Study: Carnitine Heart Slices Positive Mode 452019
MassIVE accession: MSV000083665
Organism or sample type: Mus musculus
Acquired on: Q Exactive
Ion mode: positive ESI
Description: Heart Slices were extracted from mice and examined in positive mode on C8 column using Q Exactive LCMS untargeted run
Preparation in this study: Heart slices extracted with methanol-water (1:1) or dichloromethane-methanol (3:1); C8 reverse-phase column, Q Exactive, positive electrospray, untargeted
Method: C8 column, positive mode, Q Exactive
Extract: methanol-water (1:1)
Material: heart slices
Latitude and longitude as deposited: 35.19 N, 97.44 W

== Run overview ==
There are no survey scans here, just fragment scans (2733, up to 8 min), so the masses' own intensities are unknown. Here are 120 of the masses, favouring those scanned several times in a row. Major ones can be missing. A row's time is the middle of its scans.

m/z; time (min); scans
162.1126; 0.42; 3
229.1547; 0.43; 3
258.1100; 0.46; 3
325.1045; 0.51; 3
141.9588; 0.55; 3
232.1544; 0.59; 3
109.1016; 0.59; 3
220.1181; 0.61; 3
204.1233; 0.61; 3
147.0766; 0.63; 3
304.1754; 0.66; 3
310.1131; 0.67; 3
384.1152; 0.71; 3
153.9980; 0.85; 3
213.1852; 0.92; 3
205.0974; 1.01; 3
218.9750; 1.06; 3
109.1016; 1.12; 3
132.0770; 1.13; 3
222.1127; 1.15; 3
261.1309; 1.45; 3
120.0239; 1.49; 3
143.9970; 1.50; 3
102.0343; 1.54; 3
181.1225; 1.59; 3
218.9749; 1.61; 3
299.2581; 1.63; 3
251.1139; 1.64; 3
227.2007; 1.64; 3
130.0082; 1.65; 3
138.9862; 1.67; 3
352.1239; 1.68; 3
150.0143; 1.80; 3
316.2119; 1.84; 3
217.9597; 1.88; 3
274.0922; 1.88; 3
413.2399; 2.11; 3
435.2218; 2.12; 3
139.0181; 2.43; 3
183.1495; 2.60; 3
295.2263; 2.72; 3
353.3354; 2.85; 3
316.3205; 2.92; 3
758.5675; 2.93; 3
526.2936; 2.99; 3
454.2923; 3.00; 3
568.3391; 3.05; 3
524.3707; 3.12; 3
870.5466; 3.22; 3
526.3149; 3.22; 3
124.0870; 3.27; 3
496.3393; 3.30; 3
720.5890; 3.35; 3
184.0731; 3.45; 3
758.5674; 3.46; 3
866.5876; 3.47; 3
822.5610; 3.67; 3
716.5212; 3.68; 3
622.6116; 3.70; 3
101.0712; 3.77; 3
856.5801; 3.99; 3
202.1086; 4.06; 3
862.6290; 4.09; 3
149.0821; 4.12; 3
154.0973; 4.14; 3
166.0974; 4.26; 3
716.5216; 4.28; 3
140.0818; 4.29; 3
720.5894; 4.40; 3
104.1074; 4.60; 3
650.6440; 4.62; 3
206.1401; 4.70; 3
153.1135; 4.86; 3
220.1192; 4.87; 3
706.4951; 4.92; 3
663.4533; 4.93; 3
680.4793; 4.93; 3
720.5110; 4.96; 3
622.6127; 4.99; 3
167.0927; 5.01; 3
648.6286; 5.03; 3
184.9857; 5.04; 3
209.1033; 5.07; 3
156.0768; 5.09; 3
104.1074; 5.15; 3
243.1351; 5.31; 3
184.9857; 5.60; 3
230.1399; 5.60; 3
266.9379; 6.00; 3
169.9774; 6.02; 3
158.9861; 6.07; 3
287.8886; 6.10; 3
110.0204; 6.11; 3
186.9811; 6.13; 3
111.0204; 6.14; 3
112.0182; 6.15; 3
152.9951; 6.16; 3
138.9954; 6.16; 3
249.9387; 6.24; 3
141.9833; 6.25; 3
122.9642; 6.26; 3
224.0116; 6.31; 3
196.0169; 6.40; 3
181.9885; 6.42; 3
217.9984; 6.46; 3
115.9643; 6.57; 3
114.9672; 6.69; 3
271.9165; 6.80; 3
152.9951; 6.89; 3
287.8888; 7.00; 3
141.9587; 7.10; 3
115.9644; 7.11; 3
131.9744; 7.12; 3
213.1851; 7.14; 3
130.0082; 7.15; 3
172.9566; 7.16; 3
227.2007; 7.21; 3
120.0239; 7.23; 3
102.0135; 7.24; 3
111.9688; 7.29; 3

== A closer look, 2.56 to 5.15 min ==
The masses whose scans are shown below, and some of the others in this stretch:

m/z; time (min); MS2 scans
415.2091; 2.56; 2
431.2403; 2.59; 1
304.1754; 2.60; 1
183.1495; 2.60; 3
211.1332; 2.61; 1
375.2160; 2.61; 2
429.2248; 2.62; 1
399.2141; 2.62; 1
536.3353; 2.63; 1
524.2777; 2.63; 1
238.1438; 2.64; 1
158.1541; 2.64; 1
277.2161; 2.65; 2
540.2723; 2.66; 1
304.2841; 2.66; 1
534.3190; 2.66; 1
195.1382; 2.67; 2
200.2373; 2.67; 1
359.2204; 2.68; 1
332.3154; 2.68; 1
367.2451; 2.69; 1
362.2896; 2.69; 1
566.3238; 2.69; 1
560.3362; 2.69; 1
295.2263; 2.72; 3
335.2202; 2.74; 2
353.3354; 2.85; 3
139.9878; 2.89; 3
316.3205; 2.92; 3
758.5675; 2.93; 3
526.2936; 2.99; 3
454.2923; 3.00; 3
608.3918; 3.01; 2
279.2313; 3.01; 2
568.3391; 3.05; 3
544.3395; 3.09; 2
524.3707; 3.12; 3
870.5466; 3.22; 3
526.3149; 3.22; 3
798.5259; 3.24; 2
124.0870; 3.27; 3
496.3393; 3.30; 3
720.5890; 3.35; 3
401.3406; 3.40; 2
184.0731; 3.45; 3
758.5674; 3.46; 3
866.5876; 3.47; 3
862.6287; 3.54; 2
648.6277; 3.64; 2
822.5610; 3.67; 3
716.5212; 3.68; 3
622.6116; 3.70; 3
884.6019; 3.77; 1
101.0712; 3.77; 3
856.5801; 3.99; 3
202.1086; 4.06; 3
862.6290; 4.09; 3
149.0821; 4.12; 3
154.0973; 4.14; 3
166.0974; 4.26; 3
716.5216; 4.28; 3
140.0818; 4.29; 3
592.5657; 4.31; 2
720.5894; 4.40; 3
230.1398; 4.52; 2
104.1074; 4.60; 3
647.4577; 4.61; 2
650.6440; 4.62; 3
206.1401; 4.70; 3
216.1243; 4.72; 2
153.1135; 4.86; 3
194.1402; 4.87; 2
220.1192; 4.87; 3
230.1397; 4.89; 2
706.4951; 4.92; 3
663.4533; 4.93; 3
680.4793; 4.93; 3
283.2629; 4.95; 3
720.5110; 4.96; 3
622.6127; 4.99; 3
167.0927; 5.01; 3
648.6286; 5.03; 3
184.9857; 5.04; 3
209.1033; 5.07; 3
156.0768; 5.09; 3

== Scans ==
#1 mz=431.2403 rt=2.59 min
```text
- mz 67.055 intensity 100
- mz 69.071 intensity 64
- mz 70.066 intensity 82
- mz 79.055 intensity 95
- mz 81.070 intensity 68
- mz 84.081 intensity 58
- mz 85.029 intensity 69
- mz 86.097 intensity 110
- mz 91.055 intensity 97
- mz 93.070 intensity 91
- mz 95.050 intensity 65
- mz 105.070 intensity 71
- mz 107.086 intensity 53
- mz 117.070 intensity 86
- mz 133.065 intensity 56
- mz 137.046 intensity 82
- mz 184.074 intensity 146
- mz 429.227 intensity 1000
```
By mass alone: 117.070 C9H9+, 107.086 C8H11+, 105.070 C8H9+, 95.050 C6H7O+, 93.070 C7H9+, 91.055 C7H7+, 86.097 C5H12N+, 85.029 C4H5O2+, 84.081 C5H10N+, 81.070 C6H9+, 79.055 C6H7+, 70.066 C4H8N+, 69.071 C5H9+, 67.055 C5H7+.

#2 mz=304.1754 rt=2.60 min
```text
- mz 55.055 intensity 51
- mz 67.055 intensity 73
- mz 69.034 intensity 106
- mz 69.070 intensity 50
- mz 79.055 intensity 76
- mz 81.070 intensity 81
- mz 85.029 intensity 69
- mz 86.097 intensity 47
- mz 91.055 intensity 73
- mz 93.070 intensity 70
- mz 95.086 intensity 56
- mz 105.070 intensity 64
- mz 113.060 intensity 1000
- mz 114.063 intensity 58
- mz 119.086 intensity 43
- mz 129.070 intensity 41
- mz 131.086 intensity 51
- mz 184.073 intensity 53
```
C14H26NO6+; most likely C14H22O6 as [M+NH4]+. No structure assigned. A better scan would help confirm this. Estimated probability 0.90.
Peak assignments:
- 55.055 C4H7+
- 67.055 C5H7+
- 69.034 C4H5O+
- 69.070 C5H9+
- 79.055 C6H7+
- 81.070 C6H9+
- 85.029 C4H5O2+
- 91.055 C7H7+
- 93.070 C7H9+
- 95.086 C7H11+
- 105.070 C8H9+
- 113.060 C6H9O2+
- 119.086 C9H11+
- 129.070 C10H9+
- 131.086 C10H11+
Candidates for C14H22O6 [M+NH4]+, with the chance of each:
- C=C(C)C(=O)OCCOCCOCCOC(=O)C(=C)C: 0.45
- other: 0.55

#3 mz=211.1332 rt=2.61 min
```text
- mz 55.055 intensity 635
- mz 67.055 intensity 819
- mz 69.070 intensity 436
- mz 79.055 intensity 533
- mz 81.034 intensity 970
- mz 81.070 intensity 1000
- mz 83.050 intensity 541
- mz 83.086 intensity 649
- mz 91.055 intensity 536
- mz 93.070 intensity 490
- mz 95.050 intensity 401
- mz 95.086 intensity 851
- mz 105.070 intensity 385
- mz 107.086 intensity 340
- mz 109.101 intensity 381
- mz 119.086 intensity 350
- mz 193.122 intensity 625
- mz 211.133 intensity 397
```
C12H19O3+; most likely C12H18O3 as [M+H]+. No structure assigned. Estimated probability 0.82.
Peak assignments:
- 55.055 C4H7+
- 67.055 C5H7+
- 69.070 C5H9+
- 79.055 C6H7+
- 81.034 C5H5O+
- 81.070 C6H9+
- 83.050 C5H7O+
- 83.086 C6H11+
- 91.055 C7H7+
- 93.070 C7H9+
- 95.050 C6H7O+
- 95.086 C7H11+
- 105.070 C8H9+
- 107.086 C8H11+
- 109.101 C8H13+
- 119.086 C9H11+
- 193.122 C12H17O2+
- 211.133 C12H19O3+ precursor
Candidates for C12H18O3 [M+H]+, with the chance of each:
- 2-furan-octanoic acid, O=C(O)CCCCCCCc1ccco1: 0.10
- other: 0.90

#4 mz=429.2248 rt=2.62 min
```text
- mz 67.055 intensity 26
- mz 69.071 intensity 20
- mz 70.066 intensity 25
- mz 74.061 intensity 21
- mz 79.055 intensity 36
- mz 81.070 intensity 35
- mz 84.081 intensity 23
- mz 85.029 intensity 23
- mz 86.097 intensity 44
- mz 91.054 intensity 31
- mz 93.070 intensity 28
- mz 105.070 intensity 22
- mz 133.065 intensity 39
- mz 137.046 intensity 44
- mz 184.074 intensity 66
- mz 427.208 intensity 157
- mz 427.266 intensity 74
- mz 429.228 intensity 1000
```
By mass alone: 105.070 C8H9+, 93.070 C7H9+, 91.054 C7H7+, 86.097 C5H12N+, 85.029 C4H5O2+, 84.081 C5H10N+, 81.070 C6H9+, 79.055 C6H7+, 74.061 C3H8NO+, 70.066 C4H8N+, 69.071 C5H9+, 67.055 C5H7+. Commonly read as 91.054 (benzyl or tropylium), 70.066 (proline immonium), though other structures fit.

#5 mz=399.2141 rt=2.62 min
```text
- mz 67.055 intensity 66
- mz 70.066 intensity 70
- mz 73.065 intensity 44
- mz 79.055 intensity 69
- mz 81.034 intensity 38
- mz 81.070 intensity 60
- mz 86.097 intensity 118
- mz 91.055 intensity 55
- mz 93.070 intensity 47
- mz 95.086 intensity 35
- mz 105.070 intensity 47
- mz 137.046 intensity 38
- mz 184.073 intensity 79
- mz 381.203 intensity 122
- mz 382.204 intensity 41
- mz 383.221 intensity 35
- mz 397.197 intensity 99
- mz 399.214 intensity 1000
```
By mass alone: 105.070 C8H9+, 95.086 C7H11+, 93.070 C7H9+, 91.055 C7H7+, 86.097 C5H12N+, 81.070 C6H9+, 81.034 C5H5O+, 79.055 C6H7+, 73.065 C4H9O+, 70.066 C4H8N+, 67.055 C5H7+. Commonly read as 91.055 (benzyl or tropylium), 70.066 (proline immonium), though other structures fit. Formula candidates: C19H31N2O7+ 0.20.

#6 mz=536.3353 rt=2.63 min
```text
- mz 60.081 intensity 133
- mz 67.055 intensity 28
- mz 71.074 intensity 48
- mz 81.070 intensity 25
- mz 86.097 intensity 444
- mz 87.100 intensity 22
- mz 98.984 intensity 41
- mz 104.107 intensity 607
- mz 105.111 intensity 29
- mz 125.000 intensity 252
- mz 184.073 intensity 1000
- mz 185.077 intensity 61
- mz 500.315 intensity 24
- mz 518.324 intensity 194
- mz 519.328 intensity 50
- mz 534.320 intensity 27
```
C26H51NO8P+; most likely C26H50NO8P as [M+H]+. No structure assigned. Estimated probability 0.98.
Peak assignments:
- 60.081 C3H10N+
- 86.097 C5H12N+
- 98.984 H4O4P+
- 104.107 C5H14NO+
- 125.000 C2H6O4P+
- 184.073 C5H15NO4P+
- 518.324 C26H49NO7P+

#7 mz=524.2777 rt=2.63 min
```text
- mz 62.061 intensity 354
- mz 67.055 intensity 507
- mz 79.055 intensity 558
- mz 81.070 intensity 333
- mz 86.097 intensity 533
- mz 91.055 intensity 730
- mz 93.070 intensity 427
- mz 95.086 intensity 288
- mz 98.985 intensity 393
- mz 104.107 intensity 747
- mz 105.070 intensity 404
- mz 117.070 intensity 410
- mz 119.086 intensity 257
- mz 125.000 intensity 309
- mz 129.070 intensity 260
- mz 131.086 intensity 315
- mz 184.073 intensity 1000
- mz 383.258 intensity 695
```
Formula candidates: C27H43NO7P+ 0.50. The first would be C27H42NO7P as [M+H]+. Under C27H43NO7P+: assigned product ions: 184.073 C5H15NO4P+, 131.086 C10H11+, 129.070 C10H9+, 125.000 C2H6O4P+, 119.086 C9H11+, 117.070 C9H9+, 105.070 C8H9+, 104.107 C5H14NO+, 98.985 H4O4P+, 95.086 C7H11+, 93.070 C7H9+, 91.055 C7H7+, 86.097 C5H12N+, 81.070 C6H9+, 79.055 C6H7+, 67.055 C5H7+, 62.061 C2H8NO+.

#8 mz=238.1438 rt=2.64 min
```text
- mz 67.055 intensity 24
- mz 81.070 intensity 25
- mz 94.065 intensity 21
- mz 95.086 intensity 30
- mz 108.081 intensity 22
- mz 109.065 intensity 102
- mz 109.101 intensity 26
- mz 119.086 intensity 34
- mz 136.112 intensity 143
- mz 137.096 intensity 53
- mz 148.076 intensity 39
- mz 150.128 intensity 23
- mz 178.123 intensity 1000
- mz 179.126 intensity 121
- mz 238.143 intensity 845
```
C13H20NO3+; most likely C13H19NO3 as [M+H]+. No structure assigned. Estimated probability 0.87.
Peak assignments:
- 109.065 C7H9O+
- 136.112 C9H14N+
- 137.096 C9H13O+
- 178.123 C11H16NO+
- 238.143 C13H20NO3+ precursor

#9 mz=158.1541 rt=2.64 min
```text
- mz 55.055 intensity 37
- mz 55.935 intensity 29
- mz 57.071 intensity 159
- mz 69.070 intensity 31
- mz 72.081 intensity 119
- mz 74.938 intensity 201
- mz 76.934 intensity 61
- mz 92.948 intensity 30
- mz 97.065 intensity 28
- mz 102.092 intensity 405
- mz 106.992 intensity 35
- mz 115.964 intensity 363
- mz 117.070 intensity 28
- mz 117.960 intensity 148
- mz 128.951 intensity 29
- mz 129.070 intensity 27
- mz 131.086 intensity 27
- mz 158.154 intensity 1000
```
Ion formula C9H20NO+; adduct and structure open. A better scan would help confirm this.

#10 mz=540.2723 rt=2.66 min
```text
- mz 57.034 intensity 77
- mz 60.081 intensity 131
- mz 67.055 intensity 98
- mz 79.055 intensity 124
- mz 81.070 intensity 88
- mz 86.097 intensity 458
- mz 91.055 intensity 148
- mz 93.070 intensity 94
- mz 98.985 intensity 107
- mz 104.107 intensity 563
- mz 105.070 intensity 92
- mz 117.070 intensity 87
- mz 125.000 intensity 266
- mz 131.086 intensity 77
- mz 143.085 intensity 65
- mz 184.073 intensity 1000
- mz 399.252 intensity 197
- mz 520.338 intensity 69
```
Formula candidates: C27H43NO8P+ 0.67. The first would be C27H42NO8P as [M+H]+. Under C27H43NO8P+: assigned ions: 184.073 C5H15NO4P+, 143.085 C11H11+, 131.086 C10H11+, 125.000 C2H6O4P+, 117.070 C9H9+, 105.070 C8H9+, 104.107 C5H14NO+, 98.985 H4O4P+, 93.070 C7H9+, 91.055 C7H7+, 86.097 C5H12N+, 81.070 C6H9+, 79.055 C6H7+, 67.055 C5H7+, 60.081 C3H10N+, 57.034 C3H5O+.

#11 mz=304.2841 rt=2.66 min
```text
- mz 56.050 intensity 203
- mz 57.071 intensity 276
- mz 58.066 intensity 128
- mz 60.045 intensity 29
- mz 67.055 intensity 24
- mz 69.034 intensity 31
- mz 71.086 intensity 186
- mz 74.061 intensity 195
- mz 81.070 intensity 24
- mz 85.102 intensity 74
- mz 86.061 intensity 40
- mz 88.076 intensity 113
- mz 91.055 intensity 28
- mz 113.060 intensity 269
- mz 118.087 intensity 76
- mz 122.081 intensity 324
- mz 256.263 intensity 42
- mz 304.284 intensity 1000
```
C17H38NO3+; most likely C17H37NO3 as [M+H]+. No structure assigned. Estimated probability 0.81.
Peak assignments:
- 56.050 C3H6N+
- 57.071 C4H9+
- 58.066 C3H8N+
- 60.045 C2H6NO+
- 67.055 C5H7+
- 69.034 C4H5O+
- 71.086 C5H11+
- 74.061 C3H8NO+
- 81.070 C6H9+
- 85.102 C6H13+
- 86.061 C4H8NO+
- 88.076 C4H10NO+
- 91.055 C7H7+
- 113.060 C6H9O2+
- 118.087 C5H12NO2+
- 122.081 C4H12NO3+
- 256.263 C16H34NO+
- 304.284 C17H38NO3+ precursor
Candidates for C17H37NO3 [M+H]+, with the chance of each:
- N,N-bis(2-hydroxyethyl)tridecan-1-amine oxide, CCCCCCCCCCCCC[N+]([O-])(CCO)CCO: 0.49
- other: 0.51

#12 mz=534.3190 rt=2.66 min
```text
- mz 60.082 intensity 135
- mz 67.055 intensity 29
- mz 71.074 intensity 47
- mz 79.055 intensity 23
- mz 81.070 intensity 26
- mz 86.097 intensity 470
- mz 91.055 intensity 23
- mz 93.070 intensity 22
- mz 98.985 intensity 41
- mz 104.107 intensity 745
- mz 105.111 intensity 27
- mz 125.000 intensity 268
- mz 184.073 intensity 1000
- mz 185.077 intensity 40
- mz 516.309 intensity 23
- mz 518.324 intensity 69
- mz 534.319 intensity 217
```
Probably PC 18:2, C26H48NO8P, as [M+H]+. Estimated probability 0.70.
Peak assignments:
- 60.082 C3H10N+
- 86.097 C5H12N+
- 98.985 H4O4P+
- 104.107 C5H14NO+
- 125.000 C2H6O4P+
- 184.073 C5H15NO4P+
- 534.319 C26H49NO8P+ precursor

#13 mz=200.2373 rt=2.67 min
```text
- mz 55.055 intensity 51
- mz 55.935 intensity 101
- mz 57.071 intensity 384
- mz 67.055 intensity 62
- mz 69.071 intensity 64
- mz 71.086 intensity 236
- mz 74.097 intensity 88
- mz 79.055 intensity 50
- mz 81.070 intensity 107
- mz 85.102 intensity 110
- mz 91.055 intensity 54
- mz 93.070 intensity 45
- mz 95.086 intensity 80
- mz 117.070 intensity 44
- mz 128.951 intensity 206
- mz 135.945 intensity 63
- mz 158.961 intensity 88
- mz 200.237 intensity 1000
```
Ion formula C13H30N+; adduct and structure open.

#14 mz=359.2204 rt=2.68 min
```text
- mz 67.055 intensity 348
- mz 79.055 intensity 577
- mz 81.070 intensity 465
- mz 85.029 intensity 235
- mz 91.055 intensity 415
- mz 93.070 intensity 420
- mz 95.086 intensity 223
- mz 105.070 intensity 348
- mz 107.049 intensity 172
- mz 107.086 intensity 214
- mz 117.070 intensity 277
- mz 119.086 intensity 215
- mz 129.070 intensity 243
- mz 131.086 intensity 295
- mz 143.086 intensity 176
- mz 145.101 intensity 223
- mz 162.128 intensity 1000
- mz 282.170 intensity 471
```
By mass alone: 162.128 C11H16N+, 145.101 C11H13+, 143.086 C11H11+, 131.086 C10H11+, 129.070 C10H9+, 119.086 C9H11+, 117.070 C9H9+, 107.086 C8H11+, 107.049 C7H7O+, 105.070 C8H9+, 95.086 C7H11+, 93.070 C7H9+, 91.055 C7H7+, 85.029 C4H5O2+, 81.070 C6H9+, 79.055 C6H7+, 67.055 C5H7+. Commonly read as 91.055 (benzyl or tropylium), though other structures fit. Formula candidates: C16H32N4O3P+ 0.08.

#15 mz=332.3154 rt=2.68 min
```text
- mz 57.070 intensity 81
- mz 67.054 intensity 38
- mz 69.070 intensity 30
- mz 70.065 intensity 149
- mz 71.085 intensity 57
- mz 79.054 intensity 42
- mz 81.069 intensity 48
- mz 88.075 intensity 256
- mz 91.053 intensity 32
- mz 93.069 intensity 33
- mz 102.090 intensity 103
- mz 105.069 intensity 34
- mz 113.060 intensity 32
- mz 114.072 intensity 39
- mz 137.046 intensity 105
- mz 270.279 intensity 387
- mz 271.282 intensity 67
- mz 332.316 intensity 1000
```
Ion formula probably C19H42NO3+. Estimated probability 0.75.
Peak assignments:
- 57.070 C4H9+
- 67.054 C5H7+
- 69.070 C5H9+
- 71.085 C5H11+
- 79.054 C6H7+
- 81.069 C6H9+
- 113.060 C6H9O2+
- 270.279 C17H36NO+
- 332.316 C19H42NO3+ precursor

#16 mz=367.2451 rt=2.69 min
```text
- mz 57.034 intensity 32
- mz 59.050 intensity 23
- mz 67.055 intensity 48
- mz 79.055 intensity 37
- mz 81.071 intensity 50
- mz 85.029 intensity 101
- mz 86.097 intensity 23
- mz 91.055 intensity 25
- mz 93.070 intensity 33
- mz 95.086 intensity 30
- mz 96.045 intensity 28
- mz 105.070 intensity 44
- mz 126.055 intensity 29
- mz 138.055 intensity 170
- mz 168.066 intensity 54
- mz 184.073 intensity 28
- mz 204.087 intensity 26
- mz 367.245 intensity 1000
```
By mass alone: 105.070 C8H9+, 96.045 C5H6NO+, 95.086 C7H11+, 93.070 C7H9+, 91.055 C7H7+, 86.097 C5H12N+, 85.029 C4H5O2+, 81.071 C6H9+, 79.055 C6H7+, 67.055 C5H7+, 59.050 C3H7O+, 57.034 C3H5O+.

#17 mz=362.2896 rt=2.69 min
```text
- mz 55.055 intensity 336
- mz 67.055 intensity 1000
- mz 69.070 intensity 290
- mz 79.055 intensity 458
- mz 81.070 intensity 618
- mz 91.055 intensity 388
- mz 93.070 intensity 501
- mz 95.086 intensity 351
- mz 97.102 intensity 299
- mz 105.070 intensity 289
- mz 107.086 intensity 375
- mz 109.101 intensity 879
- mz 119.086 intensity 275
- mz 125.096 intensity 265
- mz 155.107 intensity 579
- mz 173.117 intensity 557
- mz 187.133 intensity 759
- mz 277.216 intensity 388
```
C19H40NO5+; most likely C19H36O5 as [M+NH4]+. No structure assigned. Estimated probability 0.96.
Peak assignments:
- 55.055 C4H7+
- 67.055 C5H7+
- 69.070 C5H9+
- 79.055 C6H7+
- 81.070 C6H9+
- 91.055 C7H7+
- 93.070 C7H9+
- 95.086 C7H11+
- 97.102 C7H13+
- 105.070 C8H9+
- 107.086 C8H11+
- 109.101 C8H13+
- 119.086 C9H11+
- 125.096 C8H13O+
- 155.107 C9H15O2+
- 173.117 C9H17O3+
- 187.133 C10H19O3+
- 277.216 C18H29O2+

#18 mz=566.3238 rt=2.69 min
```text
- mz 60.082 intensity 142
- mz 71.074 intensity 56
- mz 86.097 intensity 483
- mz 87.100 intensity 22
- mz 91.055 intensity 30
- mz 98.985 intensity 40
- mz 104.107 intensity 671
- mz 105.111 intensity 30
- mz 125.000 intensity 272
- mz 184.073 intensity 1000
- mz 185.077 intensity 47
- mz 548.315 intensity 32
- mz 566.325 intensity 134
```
Tentatively the lipid PC 22:5 (C30H50NO8P, [M+H-H2O]+). Estimated probability 0.50.
Peak assignments:
- 60.082 C3H10N+
- 86.097 C5H12N+
- 98.985 H4O4P+
- 104.107 C5H14NO+
- 125.000 C2H6O4P+
- 184.073 C5H15NO4P+
- 566.325 C30H49NO7P+ precursor

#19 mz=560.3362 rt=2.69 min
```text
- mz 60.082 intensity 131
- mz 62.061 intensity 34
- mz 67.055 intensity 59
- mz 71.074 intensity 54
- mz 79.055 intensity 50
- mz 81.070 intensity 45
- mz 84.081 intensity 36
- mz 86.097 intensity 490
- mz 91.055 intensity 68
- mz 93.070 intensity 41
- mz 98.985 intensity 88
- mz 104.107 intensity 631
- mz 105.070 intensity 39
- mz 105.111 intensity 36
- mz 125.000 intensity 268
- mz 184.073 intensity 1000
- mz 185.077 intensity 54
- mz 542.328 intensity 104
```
C28H51NO8P+; most likely C28H50NO8P as [M+H]+. No structure assigned. Estimated probability 0.98.
Peak assignments:
- 60.082 C3H10N+
- 67.055 C5H7+
- 79.055 C6H7+
- 81.070 C6H9+
- 86.097 C5H12N+
- 91.055 C7H7+
- 93.070 C7H9+
- 98.985 H4O4P+
- 104.107 C5H14NO+
- 125.000 C2H6O4P+
- 184.073 C5H15NO4P+
- 542.328 C28H49NO7P+

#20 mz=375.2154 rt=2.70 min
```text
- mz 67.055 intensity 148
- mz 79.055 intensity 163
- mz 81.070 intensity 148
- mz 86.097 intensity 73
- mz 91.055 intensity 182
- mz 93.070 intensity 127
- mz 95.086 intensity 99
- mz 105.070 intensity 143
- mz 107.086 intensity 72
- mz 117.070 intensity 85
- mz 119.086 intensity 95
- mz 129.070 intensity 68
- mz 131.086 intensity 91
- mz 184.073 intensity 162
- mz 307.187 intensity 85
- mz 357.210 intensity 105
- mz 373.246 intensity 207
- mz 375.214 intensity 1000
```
By mass alone: 131.086 C10H11+, 129.070 C10H9+, 119.086 C9H11+, 117.070 C9H9+, 107.086 C8H11+, 105.070 C8H9+, 95.086 C7H11+, 93.070 C7H9+, 91.055 C7H7+, 86.097 C5H12N+, 81.070 C6H9+, 79.055 C6H7+, 67.055 C5H7+. Commonly read as 91.055 (benzyl or tropylium), though other structures fit.

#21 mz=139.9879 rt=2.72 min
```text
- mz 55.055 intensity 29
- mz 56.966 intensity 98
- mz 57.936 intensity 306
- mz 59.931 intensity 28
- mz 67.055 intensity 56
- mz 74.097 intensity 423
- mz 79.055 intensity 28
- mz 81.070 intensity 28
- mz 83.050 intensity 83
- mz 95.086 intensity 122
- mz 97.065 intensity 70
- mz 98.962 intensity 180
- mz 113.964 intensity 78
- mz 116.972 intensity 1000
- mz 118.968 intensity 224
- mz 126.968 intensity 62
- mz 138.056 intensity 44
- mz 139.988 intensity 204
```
Reads as inorganic or metal-containing ion. Estimated probability 0.80.

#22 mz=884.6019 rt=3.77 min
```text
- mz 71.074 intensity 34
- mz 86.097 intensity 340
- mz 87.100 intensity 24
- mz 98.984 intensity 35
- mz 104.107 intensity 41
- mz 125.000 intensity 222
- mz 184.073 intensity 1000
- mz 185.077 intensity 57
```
[M+H]+ of C48H86NO11P; a weak lead is CCCCCC=CCC=CCCCCCCCCCC(=O)OC(COC(=O)CCCCCCC1C(O)CC(=O)C1C=CC(O)CCCCC)COP(=O)([O-])OCC[N+](C)(C)C or something close to it. Estimated probability 0.51. Class: Glycerophospholipids.
Peak assignments:
- 86.097 C5H12N+
- 104.107 C5H14NO+
- 125.000 C2H6O4P+
- 184.073 C5H15NO4P+

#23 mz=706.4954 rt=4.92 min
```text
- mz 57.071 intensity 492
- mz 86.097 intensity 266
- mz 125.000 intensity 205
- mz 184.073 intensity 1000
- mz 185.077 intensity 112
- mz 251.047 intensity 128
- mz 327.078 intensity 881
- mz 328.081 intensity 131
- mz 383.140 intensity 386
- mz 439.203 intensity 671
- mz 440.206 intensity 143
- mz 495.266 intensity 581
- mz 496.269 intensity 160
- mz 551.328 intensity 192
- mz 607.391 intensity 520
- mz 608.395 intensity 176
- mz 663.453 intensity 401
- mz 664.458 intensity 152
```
By mass alone: 86.097 C5H12N+, 57.071 C4H9+.

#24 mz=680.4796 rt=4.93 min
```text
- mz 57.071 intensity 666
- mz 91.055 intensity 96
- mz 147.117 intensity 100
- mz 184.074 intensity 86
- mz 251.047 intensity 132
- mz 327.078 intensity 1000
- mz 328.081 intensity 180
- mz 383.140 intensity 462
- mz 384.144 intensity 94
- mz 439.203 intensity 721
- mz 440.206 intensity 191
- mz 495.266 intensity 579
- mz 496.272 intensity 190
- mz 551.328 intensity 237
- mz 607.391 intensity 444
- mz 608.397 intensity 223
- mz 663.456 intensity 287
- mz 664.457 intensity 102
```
Likely Tris(2,4-di-tert-butylphenyl)phosphate, CC(C)(C)c1ccc(OP(=O)(Oc2ccc(C(C)(C)C)cc2C(C)(C)C)Oc2ccc(C(C)(C)C)cc2C(C)(C)C)c(C(C)(C)C)c1 (C42H63O4P, [M+NH4]+). Estimated probability 0.72.
Peak assignments:
- 57.071 C4H9+
- 91.055 C7H7+
- 147.117 C11H15+
- 184.074 C5H15NO4P+
- 251.047 C12H12O4P+
- 327.078 C18H16O4P+
- 383.140 C22H24O4P+
- 439.203 C26H32O4P+
- 495.266 C30H40O4P+
- 551.328 C34H48O4P+
- 607.391 C38H56O4P+
- 663.456 C42H64O4P+
Candidates for C42H63O4P [M+NH4]+, with the chance of each:
- Tris(2,4-di-tert-butylphenyl)phosphate, CC(C)(C)c1ccc(OP(=O)(Oc2ccc(C(C)(C)C)cc2C(C)(C)C)Oc2ccc(C(C)(C)C)cc2C(C)(C)C)c(C(C)(C)C)c1: 0.72
- other: 0.28

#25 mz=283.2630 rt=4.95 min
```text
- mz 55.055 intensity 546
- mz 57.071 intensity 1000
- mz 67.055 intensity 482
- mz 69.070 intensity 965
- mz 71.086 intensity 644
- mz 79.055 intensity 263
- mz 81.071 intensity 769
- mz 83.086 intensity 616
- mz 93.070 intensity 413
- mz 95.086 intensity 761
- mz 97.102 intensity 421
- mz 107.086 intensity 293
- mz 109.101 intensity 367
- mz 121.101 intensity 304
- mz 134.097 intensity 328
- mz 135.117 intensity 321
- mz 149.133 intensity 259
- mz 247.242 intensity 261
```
C18H35O2+; most likely C18H34O2 as [M+H]+. No structure assigned. Estimated probability 0.82.
Peak assignments:
- 55.055 C4H7+
- 57.071 C4H9+
- 67.055 C5H7+
- 69.070 C5H9+
- 71.086 C5H11+
- 79.055 C6H7+
- 81.071 C6H9+
- 83.086 C6H11+
- 93.070 C7H9+
- 95.086 C7H11+
- 97.102 C7H13+
- 107.086 C8H11+
- 109.101 C8H13+
- 121.101 C9H13+
- 135.117 C10H15+
- 149.133 C11H17+
- 247.242 C18H31+

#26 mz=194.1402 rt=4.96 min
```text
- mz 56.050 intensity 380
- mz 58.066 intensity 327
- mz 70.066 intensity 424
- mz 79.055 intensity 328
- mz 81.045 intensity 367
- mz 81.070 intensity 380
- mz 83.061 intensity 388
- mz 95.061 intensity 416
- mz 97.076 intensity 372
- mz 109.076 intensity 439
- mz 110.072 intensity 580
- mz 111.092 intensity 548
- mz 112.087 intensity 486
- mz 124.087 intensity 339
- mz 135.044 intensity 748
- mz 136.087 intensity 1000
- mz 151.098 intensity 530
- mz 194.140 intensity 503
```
Ion formula probably C9H16N5+. Estimated probability 0.50.
Peak assignments:
- 56.050 C3H6N+
- 58.066 C3H8N+
- 70.066 C4H8N+
- 79.055 C6H7+
- 81.045 C4H5N2+
- 81.070 C6H9+
- 83.061 C4H7N2+
- 95.061 C5H7N2+
- 97.076 C5H9N2+
- 109.076 C6H9N2+
- 110.072 C5H8N3+
- 111.092 C6H11N2+
- 112.087 C5H10N3+
- 124.087 C6H10N3+
- 136.087 C7H10N3+
- 151.098 C7H11N4+
- 194.140 C9H16N5+ precursor

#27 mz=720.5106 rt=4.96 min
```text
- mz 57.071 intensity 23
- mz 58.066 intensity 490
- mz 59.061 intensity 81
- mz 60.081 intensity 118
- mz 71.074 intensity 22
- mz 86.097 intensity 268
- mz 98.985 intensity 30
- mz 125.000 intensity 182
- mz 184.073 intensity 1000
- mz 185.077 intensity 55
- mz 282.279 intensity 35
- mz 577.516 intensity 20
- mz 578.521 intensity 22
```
By mass alone: 86.097 C5H12N+, 60.081 C3H10N+, 59.061 C2H7N2+, 58.066 C3H8N+.

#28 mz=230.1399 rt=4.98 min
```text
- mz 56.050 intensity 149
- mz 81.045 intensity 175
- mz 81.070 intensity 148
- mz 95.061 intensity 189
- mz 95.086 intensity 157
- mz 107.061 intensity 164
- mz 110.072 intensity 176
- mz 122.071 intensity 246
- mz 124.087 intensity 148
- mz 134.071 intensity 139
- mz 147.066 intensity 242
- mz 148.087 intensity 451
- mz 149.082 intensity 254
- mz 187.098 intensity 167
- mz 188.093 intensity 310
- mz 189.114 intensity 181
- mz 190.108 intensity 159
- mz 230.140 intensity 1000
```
Ion formula probably C12H16N5+. This ion alone may not settle the call. Estimated probability 0.89.
Peak assignments:
- 56.050 C3H6N+
- 81.045 C4H5N2+
- 81.070 C6H9+
- 95.061 C5H7N2+
- 95.086 C7H11+
- 107.061 C6H7N2+
- 110.072 C5H8N3+
- 122.071 C6H8N3+
- 124.087 C6H10N3+
- 134.071 C7H8N3+
- 147.066 C7H7N4+
- 148.087 C8H10N3+
- 149.082 C7H9N4+
- 187.098 C10H11N4+
- 189.114 C10H13N4+
- 230.140 C12H16N5+ precursor

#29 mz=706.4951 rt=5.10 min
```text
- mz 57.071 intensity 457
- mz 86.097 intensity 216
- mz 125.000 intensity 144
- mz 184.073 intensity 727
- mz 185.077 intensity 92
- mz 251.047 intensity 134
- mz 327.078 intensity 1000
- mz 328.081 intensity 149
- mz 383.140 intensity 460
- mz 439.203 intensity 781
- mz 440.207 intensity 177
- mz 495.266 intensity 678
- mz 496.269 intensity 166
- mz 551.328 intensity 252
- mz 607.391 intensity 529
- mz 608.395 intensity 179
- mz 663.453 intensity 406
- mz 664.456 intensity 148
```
By mass alone: 86.097 C5H12N+, 57.071 C4H9+.

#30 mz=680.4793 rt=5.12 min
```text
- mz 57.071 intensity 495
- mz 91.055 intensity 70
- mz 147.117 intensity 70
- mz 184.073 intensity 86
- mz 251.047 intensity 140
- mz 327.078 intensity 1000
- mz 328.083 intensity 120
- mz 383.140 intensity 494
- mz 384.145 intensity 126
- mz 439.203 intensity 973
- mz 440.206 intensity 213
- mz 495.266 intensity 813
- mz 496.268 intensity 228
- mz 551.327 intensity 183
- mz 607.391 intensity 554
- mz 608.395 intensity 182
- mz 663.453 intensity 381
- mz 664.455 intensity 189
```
Likely Tris(2,4-di-tert-butylphenyl)phosphate, CC(C)(C)c1ccc(OP(=O)(Oc2ccc(C(C)(C)C)cc2C(C)(C)C)Oc2ccc(C(C)(C)C)cc2C(C)(C)C)c(C(C)(C)C)c1 (C42H63O4P, [M+NH4]+). Estimated probability 0.72. Class: Organic phosphoric acids and derivatives.
Peak assignments:
- 57.071 C4H9+
- 91.055 C7H7+
- 147.117 C11H15+
- 184.073 C5H15NO4P+
- 251.047 C12H12O4P+
- 327.078 C18H16O4P+
- 383.140 C22H24O4P+
- 439.203 C26H32O4P+
- 495.266 C30H40O4P+
- 607.391 C38H56O4P+
- 663.453 C42H64O4P+
Candidates for C42H63O4P [M+NH4]+, with the chance of each:
- Tris(2,4-di-tert-butylphenyl)phosphate, CC(C)(C)c1ccc(OP(=O)(Oc2ccc(C(C)(C)C)cc2C(C)(C)C)Oc2ccc(C(C)(C)C)cc2C(C)(C)C)c(C(C)(C)C)c1: 0.72
- other: 0.28

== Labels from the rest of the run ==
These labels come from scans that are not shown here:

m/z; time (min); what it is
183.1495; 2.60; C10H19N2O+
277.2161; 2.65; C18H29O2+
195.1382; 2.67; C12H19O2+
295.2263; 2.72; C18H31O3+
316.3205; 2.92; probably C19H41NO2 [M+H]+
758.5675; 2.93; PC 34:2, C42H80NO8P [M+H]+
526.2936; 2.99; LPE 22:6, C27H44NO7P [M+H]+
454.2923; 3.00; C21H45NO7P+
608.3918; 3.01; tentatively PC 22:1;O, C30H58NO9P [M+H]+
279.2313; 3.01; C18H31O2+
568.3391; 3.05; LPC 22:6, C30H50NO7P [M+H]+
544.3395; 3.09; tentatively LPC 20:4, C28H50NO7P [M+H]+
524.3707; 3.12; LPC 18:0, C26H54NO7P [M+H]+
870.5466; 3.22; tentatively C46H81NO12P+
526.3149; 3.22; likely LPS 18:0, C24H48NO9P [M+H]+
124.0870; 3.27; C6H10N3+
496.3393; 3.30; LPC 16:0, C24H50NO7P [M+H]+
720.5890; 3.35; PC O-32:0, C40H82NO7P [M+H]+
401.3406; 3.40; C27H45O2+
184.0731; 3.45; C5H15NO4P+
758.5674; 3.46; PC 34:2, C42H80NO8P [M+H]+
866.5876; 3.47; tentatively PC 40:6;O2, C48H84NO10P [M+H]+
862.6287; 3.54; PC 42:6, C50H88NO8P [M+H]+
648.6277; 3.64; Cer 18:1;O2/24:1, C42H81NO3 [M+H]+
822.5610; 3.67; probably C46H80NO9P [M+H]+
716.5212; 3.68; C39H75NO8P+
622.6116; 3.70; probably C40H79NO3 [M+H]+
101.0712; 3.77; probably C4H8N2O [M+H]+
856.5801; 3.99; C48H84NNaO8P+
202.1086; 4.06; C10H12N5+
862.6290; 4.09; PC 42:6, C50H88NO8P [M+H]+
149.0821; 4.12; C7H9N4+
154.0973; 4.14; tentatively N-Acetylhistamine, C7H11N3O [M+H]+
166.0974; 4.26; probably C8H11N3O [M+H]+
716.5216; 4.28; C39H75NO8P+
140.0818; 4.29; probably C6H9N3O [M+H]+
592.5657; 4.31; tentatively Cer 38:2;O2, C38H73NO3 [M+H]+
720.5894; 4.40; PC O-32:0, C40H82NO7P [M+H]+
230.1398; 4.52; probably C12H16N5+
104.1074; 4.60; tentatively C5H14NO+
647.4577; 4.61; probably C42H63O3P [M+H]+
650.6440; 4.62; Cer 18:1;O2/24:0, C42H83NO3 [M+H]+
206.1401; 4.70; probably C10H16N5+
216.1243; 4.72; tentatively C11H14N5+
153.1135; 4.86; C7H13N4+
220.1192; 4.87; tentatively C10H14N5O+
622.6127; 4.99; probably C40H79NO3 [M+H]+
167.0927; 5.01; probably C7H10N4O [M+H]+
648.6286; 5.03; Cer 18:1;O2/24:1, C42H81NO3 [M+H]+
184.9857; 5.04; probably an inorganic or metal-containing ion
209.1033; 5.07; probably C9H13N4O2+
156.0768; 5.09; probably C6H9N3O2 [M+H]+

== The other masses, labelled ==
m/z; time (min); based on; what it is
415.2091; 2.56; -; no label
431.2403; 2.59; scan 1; no label
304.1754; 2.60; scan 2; probably C14H22O6 [M+NH4]+
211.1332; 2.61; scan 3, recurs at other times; probably C12H18O3 [M+H]+ (perhaps background, or a peak's tail)
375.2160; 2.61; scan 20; no label
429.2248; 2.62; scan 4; no label
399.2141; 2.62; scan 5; no label
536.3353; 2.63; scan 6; probably C26H50NO8P [M+H]+
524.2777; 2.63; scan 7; no label
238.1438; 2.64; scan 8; probably C13H19NO3 [M+H]+
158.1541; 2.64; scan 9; probably C9H20NO+
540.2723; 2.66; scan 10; no label
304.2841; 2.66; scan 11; probably C17H37NO3 [M+H]+
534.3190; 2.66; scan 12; likely PC 18:2, C26H48NO8P [M+H]+
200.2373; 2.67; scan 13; probably C13H30N+
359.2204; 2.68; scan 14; no label
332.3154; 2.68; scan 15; tentatively C19H42NO3+
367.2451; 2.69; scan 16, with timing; probably [M+Na]+ of the molecule that gives 362.2896 (C19H36O5)
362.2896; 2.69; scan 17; probably C19H36O5 [M+NH4]+
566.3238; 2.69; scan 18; tentatively PC 22:5, C30H50NO8P [M+H-H2O]+
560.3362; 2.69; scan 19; probably C28H50NO8P [M+H]+
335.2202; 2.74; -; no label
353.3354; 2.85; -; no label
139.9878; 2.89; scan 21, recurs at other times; probably an inorganic or metal-containing ion (perhaps background, or a peak's tail)
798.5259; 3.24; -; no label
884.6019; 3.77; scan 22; tentatively CCCCCC=CCC=CCCCCCCCCCC(=O)OC(COC(=O)CCCCCCC1C(O)CC(=O)C1C=CC(O)CCCCC)COP(=O)([O-])OCC[N+](C)(C)C or an isomer, C48H86NO11P [M+H]+
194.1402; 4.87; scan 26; tentatively C9H16N5+
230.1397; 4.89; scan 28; tentatively C12H16N5+
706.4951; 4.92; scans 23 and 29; no label
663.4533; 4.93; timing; probably [M+H]+ of the molecule that gives 680.4793 (likely Tris(2,4-di-tert-butylphenyl)phosphate), usually a lab contaminant
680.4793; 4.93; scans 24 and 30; likely Tris(2,4-di-tert-butylphenyl)phosphate, C42H63O4P [M+NH4]+, usually a lab contaminant
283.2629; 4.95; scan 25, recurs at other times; probably C18H34O2 [M+H]+ (perhaps background, or a peak's tail)
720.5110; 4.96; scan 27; no label

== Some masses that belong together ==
- At 2.69 min, 2 masses probably come from one molecule, C19H36O5: 362.2896 [M+NH4]+ and 367.2451 [M+Na]+.
- At 4.93 min, 2 masses probably come from one molecule, likely Tris(2,4-di-tert-butylphenyl)phosphate (C42H63O4P), usually a lab contaminant: 680.4793 [M+NH4]+ and 663.4533 [M+H]+.